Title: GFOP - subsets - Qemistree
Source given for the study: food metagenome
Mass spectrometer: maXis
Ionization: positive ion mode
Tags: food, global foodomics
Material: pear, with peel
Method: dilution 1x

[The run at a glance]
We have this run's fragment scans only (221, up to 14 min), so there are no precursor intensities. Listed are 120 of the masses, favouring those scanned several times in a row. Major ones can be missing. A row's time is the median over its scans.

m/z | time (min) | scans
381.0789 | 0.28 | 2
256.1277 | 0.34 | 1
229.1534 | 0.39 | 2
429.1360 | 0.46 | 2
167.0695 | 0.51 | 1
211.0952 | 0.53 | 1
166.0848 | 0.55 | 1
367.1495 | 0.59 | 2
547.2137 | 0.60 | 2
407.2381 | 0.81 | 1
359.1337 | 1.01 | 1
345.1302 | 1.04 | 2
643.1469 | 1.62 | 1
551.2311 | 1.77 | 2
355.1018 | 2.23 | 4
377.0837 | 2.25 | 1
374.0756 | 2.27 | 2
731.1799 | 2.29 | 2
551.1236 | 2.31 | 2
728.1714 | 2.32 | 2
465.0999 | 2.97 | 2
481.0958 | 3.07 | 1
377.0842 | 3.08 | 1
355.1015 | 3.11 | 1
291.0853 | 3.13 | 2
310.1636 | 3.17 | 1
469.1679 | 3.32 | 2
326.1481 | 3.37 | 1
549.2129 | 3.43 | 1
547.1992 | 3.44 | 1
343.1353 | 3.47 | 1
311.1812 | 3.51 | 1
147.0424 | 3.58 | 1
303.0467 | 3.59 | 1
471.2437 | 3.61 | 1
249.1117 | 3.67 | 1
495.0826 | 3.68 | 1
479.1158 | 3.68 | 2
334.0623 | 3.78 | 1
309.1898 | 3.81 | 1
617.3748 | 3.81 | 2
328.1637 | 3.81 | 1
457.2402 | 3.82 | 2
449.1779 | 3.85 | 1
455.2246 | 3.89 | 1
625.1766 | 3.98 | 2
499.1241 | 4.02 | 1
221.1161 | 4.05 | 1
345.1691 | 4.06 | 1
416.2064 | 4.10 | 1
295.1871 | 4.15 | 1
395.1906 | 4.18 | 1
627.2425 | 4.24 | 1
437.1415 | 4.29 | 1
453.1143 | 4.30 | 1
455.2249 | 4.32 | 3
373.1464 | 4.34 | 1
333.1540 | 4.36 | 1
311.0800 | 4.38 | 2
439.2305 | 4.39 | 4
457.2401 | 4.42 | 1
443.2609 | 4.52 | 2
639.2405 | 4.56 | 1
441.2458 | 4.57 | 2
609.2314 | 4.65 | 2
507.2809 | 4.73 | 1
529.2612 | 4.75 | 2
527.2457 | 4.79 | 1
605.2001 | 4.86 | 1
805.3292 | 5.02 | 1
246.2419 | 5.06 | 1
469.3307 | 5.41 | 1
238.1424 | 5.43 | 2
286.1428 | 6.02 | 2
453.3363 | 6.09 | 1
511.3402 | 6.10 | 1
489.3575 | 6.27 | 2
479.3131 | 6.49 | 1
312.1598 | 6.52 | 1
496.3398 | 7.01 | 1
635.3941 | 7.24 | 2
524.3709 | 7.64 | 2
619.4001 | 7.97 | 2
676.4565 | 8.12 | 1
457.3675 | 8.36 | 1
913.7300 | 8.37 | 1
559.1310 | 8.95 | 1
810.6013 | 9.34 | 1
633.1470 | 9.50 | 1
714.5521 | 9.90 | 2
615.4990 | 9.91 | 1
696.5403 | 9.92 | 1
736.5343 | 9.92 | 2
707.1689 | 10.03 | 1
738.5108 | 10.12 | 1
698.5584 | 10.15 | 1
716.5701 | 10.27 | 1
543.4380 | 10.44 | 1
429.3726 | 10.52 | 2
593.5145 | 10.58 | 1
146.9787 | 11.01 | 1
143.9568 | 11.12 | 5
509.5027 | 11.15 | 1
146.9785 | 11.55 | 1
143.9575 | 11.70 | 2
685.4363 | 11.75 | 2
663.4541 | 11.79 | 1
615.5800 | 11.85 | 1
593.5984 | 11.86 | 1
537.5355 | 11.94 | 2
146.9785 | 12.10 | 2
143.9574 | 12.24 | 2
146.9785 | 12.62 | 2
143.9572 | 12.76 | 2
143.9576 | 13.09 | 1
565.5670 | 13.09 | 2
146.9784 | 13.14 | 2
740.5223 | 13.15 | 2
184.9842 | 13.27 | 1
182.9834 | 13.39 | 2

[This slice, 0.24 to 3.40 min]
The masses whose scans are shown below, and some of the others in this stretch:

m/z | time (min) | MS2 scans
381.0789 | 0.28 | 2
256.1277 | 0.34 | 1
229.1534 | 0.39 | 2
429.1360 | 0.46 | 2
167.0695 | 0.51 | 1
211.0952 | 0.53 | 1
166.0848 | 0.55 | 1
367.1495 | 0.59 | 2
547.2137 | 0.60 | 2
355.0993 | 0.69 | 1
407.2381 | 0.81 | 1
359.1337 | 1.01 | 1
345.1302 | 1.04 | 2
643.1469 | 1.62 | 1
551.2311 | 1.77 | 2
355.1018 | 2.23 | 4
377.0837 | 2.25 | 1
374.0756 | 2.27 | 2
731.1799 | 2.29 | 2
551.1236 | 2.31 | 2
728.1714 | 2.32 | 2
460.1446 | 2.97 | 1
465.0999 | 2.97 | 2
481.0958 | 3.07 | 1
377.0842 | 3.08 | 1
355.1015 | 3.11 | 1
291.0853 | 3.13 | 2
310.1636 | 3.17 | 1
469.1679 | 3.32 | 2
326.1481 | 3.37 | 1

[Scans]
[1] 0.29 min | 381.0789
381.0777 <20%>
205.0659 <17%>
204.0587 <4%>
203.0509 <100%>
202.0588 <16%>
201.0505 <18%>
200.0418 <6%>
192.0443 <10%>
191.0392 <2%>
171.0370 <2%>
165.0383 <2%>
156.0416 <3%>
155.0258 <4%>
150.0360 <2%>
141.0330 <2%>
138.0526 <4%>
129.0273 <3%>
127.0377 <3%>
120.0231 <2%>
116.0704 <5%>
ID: The ion is C15H18NaO10+. A better scan would help confirm this. Confidence 0.93.
Peak assignments: m/z 201.0505 C10H10NaO3+ | m/z 203.0509 C6H12NaO6+ | m/z 381.0777 C15H18NaO10+ (precursor)

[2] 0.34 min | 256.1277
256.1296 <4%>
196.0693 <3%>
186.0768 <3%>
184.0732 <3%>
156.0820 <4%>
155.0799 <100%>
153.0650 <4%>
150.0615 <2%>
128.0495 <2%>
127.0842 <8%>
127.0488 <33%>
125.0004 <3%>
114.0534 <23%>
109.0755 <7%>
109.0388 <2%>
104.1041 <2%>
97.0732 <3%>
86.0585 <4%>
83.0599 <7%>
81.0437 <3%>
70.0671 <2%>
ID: C11H18N3O4+; most likely C11H17N3O4 as [M+H]+. No structure assigned. Confidence 0.80. Class: Carboxylic acids and derivatives.
Peak assignments: m/z 83.0599 C4H7N2+ | m/z 109.0755 C6H9N2+ | m/z 114.0534 C5H8NO2+ | m/z 127.0488 C5H7N2O2+ | m/z 127.0842 C6H11N2O+ | m/z 153.0650 C7H9N2O2+ | m/z 155.0799 C7H11N2O2+ | m/z 256.1296 C11H18N3O4+ (precursor)

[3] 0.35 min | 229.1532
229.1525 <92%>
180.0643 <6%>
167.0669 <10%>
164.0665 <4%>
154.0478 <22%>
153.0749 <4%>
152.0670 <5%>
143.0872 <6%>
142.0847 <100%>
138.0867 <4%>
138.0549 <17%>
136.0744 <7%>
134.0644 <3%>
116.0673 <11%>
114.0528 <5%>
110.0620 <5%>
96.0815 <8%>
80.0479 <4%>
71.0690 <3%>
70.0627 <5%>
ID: The ion is C11H21N2O3+. A better scan would help confirm this. Confidence 0.96.
Peak assignments: m/z 80.0479 C5H6N+ | m/z 114.0528 C5H8NO2+ | m/z 136.0744 C8H10NO+ | m/z 142.0847 C7H12NO2+ loss of C4H9NO | m/z 229.1525 C11H21N2O3+ (precursor)

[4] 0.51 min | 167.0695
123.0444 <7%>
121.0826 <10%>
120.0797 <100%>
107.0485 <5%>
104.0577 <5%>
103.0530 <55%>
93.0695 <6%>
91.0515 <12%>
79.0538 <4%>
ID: Mass differences fit CH2O2 + H2O to 103.0530. Low-mass fragments fit 103.0530 C8H7+, 93.0695 C7H9+. Formula: undetermined. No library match.

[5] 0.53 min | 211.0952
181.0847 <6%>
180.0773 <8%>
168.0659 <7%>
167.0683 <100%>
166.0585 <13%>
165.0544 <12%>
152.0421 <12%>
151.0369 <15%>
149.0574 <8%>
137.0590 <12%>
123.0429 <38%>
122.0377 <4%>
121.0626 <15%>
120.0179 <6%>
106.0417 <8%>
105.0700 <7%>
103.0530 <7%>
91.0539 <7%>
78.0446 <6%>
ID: C11H15O4+; most likely C11H14O4 as [M+H]+. No structure assigned. Confidence 0.70.
Candidates for C11H14O4 [M+H]+, with the chance of each: 3-(4-hydroxy-3,5-dimethoxyphenyl)propanal, COc1cc(CCC=O)cc(OC)c1O, p=0.15 | other, p=0.85
Peak assignments: m/z 91.0539 C7H7+ | m/z 103.0530 C8H7+ | m/z 105.0700 C8H9+ | m/z 121.0626 C8H9O+ loss of C3H6O3 | m/z 123.0429 C7H7O2+ loss of C4H8O2 | m/z 137.0590 C8H9O2+ loss of C3H6O2 | m/z 149.0574 C9H9O2+ loss of C2H6O2 | m/z 151.0369 C8H7O3+ loss of C3H8O | m/z 165.0544 C9H9O3+ loss of C2H6O | m/z 167.0683 C9H11O3+ loss of C2H4O | m/z 181.0847 C10H13O3+ loss of CH2O

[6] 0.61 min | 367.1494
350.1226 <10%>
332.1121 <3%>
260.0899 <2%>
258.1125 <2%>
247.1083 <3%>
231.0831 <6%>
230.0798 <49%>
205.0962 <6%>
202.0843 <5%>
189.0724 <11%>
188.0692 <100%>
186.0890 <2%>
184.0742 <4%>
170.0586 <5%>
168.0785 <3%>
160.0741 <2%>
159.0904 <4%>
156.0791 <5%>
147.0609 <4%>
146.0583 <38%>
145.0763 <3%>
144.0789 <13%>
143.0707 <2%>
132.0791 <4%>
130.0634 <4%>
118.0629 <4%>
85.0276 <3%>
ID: C17H23N2O7+; most likely C17H22N2O7 as [M+H]+. No structure assigned. Confidence 0.99.
Candidates for C17H22N2O7 [M+H]+, with the chance of each: Tryptophan 2-C-mannoside, NC(Cc1c(C2OC(CO)C(O)C(O)C2O)[nH]c2ccccc12)C(=O)O, p=0.29 | 1-beta-D-Glucopyranosyl-L-tryptophan, NC(Cc1cn(C2OC(CO)C(O)C(O)C2O)c2ccccc12)C(=O)O, p=0.09 | NC(Cc1c[nH]c2ccccc12)C(=O)OC1C(O)OC(CO)C(O)C1O, p=0.04 | other, p=0.58
Peak assignments: m/z 144.0789 C10H10N+ | m/z 146.0583 C9H8NO+ | m/z 156.0791 C11H10N+ | m/z 159.0904 C10H11N2+ | m/z 170.0586 C11H8NO+ | m/z 188.0692 C11H10NO2+ | m/z 202.0843 C12H12NO2+ | m/z 205.0962 C11H13N2O2+ | m/z 230.0798 C13H12NO3+ | m/z 350.1226 C17H20NO7+ loss of NH3

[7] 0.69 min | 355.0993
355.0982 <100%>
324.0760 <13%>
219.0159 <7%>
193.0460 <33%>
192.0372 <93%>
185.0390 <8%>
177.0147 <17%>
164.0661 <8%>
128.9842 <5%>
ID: [M+Na]+ of C14H20O9; a weak lead is Leonuriside A, COc1cc(O)cc(OC)c1OC1OC(CO)C(O)C(O)C1O or something close to it. Confidence 0.52.
Candidates for C14H20O9 [M+Na]+, with the chance of each: Leonuriside A, COc1cc(O)cc(OC)c1OC1OC(CO)C(O)C(O)C1O, p=0.32 | Koaburaside, COc1cc(OC2OC(CO)C(O)C(O)C2O)cc(OC)c1O, p=0.16 | other, p=0.52
Peak assignments: m/z 177.0147 C7H6NaO4+ | m/z 185.0390 C6H10NaO5+ | m/z 193.0460 C8H10NaO4+ | m/z 355.0982 C14H20NaO9+ (precursor)

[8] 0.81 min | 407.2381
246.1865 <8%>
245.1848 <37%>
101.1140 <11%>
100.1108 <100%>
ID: Mass differences fit C6H10O5 to 245.1848. Low-mass fragments fit 100.1108 C6H14N+. Formula: undetermined. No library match.

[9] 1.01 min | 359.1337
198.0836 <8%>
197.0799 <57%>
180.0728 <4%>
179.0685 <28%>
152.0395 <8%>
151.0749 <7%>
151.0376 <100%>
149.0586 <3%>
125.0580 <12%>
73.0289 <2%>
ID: [M+H]+ of C16H22O9; a weak lead is COc1cc(C(=O)CCOC2OC(CO)C(O)C(O)C2O)ccc1O or something close to it. Confidence 0.52.
Candidates for C16H22O9 [M+H]+, with the chance of each: COc1cc(C(=O)CCOC2OC(CO)C(O)C(O)C2O)ccc1O, p=0.10 | other, p=0.90
Peak assignments: m/z 125.0580 C7H9O2+ | m/z 151.0376 C8H7O3+ | m/z 151.0749 C9H11O2+ | m/z 179.0685 C10H11O3+ | m/z 197.0799 C10H13O4+

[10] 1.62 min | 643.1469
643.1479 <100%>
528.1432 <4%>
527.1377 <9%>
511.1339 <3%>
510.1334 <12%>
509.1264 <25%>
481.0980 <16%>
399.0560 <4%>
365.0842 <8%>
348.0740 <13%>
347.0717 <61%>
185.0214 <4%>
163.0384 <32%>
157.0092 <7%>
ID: Tentative formulas, best first: C25H32NaO18+ 0.24. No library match.

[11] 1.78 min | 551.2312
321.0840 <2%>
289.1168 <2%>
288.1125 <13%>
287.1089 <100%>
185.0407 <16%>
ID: Best ion formula, uncertain: C22H40NaO14+. Confidence 0.70.
Peak assignments: m/z 185.0407 C6H10NaO5+

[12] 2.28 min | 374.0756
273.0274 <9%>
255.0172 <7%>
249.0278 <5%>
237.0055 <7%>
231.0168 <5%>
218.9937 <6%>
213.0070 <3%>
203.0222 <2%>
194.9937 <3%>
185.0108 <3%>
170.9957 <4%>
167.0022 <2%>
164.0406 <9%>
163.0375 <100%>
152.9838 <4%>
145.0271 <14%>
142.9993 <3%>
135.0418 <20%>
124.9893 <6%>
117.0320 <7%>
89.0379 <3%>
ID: Formula: undetermined. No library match.

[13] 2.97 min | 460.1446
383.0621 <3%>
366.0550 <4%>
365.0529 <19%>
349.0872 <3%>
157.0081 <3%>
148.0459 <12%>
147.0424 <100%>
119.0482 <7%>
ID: C19H26NO12+; most likely C19H22O12 as [M+NH4]+. No structure assigned. Confidence 0.87.
Peak assignments: m/z 119.0482 C8H7O+ | m/z 147.0424 C9H7O2+

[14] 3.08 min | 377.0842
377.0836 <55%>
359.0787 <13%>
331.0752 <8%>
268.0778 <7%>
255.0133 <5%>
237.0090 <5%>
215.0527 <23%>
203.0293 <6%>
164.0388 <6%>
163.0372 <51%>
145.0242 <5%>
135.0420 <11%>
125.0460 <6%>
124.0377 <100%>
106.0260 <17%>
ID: The ion is C16H18NaO9+. A better scan would help confirm this.

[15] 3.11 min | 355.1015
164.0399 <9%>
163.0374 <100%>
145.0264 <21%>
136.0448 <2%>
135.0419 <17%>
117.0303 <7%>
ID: Neutral formula C16H18O9 ([M+H]+); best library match Chlorogenic Acid, SMILES O=C(C=Cc1ccc(O)c(O)c1)OC1CC(O)(C(=O)O)CC(O)C1O. The isomer Cryptochlorogenic acid (O=C(C=Cc1ccc(O)c(O)c1)OC1C(O)CC(O)(C(=O)O)CC1O) fits about as well.
Peak assignments: m/z 135.0419 C8H7O2+ | m/z 145.0264 C9H5O2+ | m/z 163.0374 C9H7O3+

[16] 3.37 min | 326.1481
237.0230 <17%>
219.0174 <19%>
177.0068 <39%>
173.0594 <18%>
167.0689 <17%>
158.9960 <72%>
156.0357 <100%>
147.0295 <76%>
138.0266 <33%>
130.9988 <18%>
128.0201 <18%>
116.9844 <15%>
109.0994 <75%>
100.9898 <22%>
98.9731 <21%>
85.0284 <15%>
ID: Best ion formula, uncertain: C16H21N3NaO3+. This ion alone may not settle the call. Confidence 0.90.
Peak assignments: m/z 85.0284 C4H5O2+ | m/z 109.0994 C8H13+ | m/z 128.0201 C5H3N3Na+ | m/z 138.0266 C3H5N3NaO2+ | m/z 156.0357 C3H7N3NaO3+ | m/z 167.0689 C9H11O3+ | m/z 173.0594 C11H9O2+

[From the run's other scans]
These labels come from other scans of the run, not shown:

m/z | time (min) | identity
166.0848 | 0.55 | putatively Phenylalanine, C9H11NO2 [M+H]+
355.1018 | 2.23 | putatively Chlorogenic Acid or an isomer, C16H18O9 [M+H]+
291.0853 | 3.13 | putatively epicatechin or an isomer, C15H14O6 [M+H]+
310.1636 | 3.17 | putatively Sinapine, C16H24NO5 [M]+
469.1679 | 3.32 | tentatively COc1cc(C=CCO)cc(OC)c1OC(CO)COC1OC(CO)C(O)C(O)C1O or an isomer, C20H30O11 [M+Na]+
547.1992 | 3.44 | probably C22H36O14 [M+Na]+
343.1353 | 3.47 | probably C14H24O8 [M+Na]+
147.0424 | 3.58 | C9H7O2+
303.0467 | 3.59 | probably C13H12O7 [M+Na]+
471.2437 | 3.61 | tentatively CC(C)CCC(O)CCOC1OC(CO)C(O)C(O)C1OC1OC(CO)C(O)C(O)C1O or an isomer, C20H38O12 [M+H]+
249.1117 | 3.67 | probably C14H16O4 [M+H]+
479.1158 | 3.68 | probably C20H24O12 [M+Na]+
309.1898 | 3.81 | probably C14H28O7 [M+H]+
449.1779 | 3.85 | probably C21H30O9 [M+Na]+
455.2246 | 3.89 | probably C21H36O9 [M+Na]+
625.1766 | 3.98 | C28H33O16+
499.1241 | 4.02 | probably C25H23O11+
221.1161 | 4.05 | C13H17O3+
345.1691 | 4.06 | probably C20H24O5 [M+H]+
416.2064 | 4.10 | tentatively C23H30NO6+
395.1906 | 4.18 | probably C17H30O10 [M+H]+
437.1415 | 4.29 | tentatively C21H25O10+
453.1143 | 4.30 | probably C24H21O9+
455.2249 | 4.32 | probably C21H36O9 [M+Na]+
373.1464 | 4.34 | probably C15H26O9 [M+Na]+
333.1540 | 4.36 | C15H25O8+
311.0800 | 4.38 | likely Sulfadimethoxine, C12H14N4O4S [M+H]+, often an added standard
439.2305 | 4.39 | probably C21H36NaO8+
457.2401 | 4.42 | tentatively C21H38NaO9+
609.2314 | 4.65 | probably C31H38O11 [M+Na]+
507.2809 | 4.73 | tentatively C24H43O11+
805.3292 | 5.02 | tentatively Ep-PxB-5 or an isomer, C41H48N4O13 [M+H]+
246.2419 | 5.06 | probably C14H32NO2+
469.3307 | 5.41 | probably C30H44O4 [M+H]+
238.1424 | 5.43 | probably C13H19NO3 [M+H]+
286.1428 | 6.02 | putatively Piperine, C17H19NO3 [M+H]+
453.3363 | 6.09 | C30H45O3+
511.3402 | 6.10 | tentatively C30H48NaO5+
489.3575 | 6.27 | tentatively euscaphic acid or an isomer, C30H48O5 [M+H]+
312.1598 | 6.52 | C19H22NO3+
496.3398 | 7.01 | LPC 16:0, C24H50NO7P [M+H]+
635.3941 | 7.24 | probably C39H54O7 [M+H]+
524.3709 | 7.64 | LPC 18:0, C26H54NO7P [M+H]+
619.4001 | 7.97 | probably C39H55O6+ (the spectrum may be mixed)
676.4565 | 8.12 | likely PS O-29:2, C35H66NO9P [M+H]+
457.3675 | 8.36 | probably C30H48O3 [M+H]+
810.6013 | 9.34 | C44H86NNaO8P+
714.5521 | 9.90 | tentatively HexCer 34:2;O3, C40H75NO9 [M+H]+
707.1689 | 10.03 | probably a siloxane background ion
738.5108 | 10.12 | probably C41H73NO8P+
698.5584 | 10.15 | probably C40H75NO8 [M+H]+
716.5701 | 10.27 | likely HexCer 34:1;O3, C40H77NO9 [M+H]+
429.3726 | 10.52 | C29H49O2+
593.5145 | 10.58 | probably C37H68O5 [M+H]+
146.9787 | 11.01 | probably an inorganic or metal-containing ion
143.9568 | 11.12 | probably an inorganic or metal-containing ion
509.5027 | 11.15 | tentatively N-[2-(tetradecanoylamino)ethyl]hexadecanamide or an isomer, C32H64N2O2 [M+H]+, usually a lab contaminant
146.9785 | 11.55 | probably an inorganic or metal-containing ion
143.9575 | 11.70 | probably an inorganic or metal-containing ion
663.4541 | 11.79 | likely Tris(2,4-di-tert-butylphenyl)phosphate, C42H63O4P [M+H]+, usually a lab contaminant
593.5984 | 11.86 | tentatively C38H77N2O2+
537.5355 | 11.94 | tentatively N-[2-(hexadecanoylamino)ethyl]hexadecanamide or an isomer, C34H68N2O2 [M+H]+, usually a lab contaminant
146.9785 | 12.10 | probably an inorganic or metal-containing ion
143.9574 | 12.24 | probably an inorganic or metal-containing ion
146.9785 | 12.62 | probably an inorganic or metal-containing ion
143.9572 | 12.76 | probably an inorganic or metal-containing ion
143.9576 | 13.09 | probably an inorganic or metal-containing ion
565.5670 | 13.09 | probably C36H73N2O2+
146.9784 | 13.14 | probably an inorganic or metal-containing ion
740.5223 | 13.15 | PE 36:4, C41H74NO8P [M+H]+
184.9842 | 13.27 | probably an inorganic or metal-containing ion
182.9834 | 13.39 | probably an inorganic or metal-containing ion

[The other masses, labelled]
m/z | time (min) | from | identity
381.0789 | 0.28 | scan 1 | probably C15H18NaO10+
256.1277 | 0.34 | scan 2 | probably C11H17N3O4 [M+H]+
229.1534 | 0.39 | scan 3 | probably C11H21N2O3+
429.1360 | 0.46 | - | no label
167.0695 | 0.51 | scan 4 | no label
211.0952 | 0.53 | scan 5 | probably C11H14O4 [M+H]+
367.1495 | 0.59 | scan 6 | probably C17H22N2O7 [M+H]+
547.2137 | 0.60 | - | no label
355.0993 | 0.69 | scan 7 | tentatively Leonuriside A or an isomer, C14H20O9 [M+Na]+
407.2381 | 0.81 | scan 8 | no label
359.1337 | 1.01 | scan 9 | tentatively COc1cc(C(=O)CCOC2OC(CO)C(O)C(O)C2O)ccc1O or an isomer, C16H22O9 [M+H]+
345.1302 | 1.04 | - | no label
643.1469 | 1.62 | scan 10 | no label
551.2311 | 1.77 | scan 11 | tentatively C22H40NaO14+
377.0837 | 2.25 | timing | probably [M+Na]+ of the molecule that gives 355.1018 (putatively Chlorogenic Acid or an isomer)
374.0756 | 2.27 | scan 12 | no label
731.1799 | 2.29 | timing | probably [2M+Na]+ of the molecule that gives 355.1018 (putatively Chlorogenic Acid or an isomer)
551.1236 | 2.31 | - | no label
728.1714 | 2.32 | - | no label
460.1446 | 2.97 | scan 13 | probably C19H22O12 [M+NH4]+
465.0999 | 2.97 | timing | probably [M+Na]+ of the molecule that gives 460.1446 (C19H22O12)
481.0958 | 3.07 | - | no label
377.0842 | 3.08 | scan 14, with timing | probably [M+Na]+ of the molecule that gives 355.1015 (putatively Chlorogenic Acid or an isomer)
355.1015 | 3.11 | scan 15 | putatively Chlorogenic Acid or an isomer, C16H18O9 [M+H]+
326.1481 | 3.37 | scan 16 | tentatively C16H21N3NaO3+
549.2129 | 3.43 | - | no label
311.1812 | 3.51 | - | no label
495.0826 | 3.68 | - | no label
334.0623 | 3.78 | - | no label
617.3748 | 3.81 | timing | probably [2M+H]+ of the molecule that gives 309.1898 (C14H28O7)
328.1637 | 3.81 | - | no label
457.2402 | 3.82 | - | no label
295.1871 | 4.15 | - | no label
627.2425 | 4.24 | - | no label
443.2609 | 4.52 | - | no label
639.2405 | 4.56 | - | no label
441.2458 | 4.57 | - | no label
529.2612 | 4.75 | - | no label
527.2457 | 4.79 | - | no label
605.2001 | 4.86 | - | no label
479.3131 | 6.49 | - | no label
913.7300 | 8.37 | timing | probably [2M+H]+ of the molecule that gives 457.3675 (C30H48O3)
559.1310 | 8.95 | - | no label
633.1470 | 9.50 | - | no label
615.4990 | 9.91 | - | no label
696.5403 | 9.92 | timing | probably [M+H-H2O]+ of the molecule that gives 714.5521 (tentatively HexCer 34:2;O3)
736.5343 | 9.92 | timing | probably [M+Na]+ of the molecule that gives 714.5521 (tentatively HexCer 34:2;O3)
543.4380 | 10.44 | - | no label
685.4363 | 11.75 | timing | probably [M+Na]+ of the molecule that gives 663.4541 (likely Tris(2,4-di-tert-butylphenyl)phosphate), usually a lab contaminant
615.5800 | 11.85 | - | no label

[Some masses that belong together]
- At 2.23 min, 3 masses probably come from one molecule, putatively Chlorogenic Acid or an isomer (C16H18O9): 355.1018 [M+H]+, 377.0837 [M+Na]+ and 731.1799 [2M+Na]+.
- At 2.97 min, 2 masses probably come from one molecule, C19H22O12: 460.1446 [M+NH4]+ and 465.0999 [M+Na]+.
- At 3.11 min, 2 masses probably come from one molecule, putatively Chlorogenic Acid or an isomer (C16H18O9): 355.1015 [M+H]+ and 377.0842 [M+Na]+.
- At 3.81 min, 2 masses probably come from one molecule, C14H28O7: 309.1898 [M+H]+ and 617.3748 [2M+H]+.
- At 8.36 min, 2 masses probably come from one molecule, C30H48O3: 457.3675 [M+H]+ and 913.7300 [2M+H]+.
- At 9.90 min, 3 masses probably come from one molecule, tentatively HexCer 34:2;O3 (C40H75NO9): 714.5521 [M+H]+, 736.5343 [M+Na]+ and 696.5403 [M+H-H2O]+.
- At 11.79 min, 2 masses probably come from one molecule, likely Tris(2,4-di-tert-butylphenyl)phosphate (C42H63O4P), usually a lab contaminant: 663.4541 [M+H]+ and 685.4363 [M+Na]+.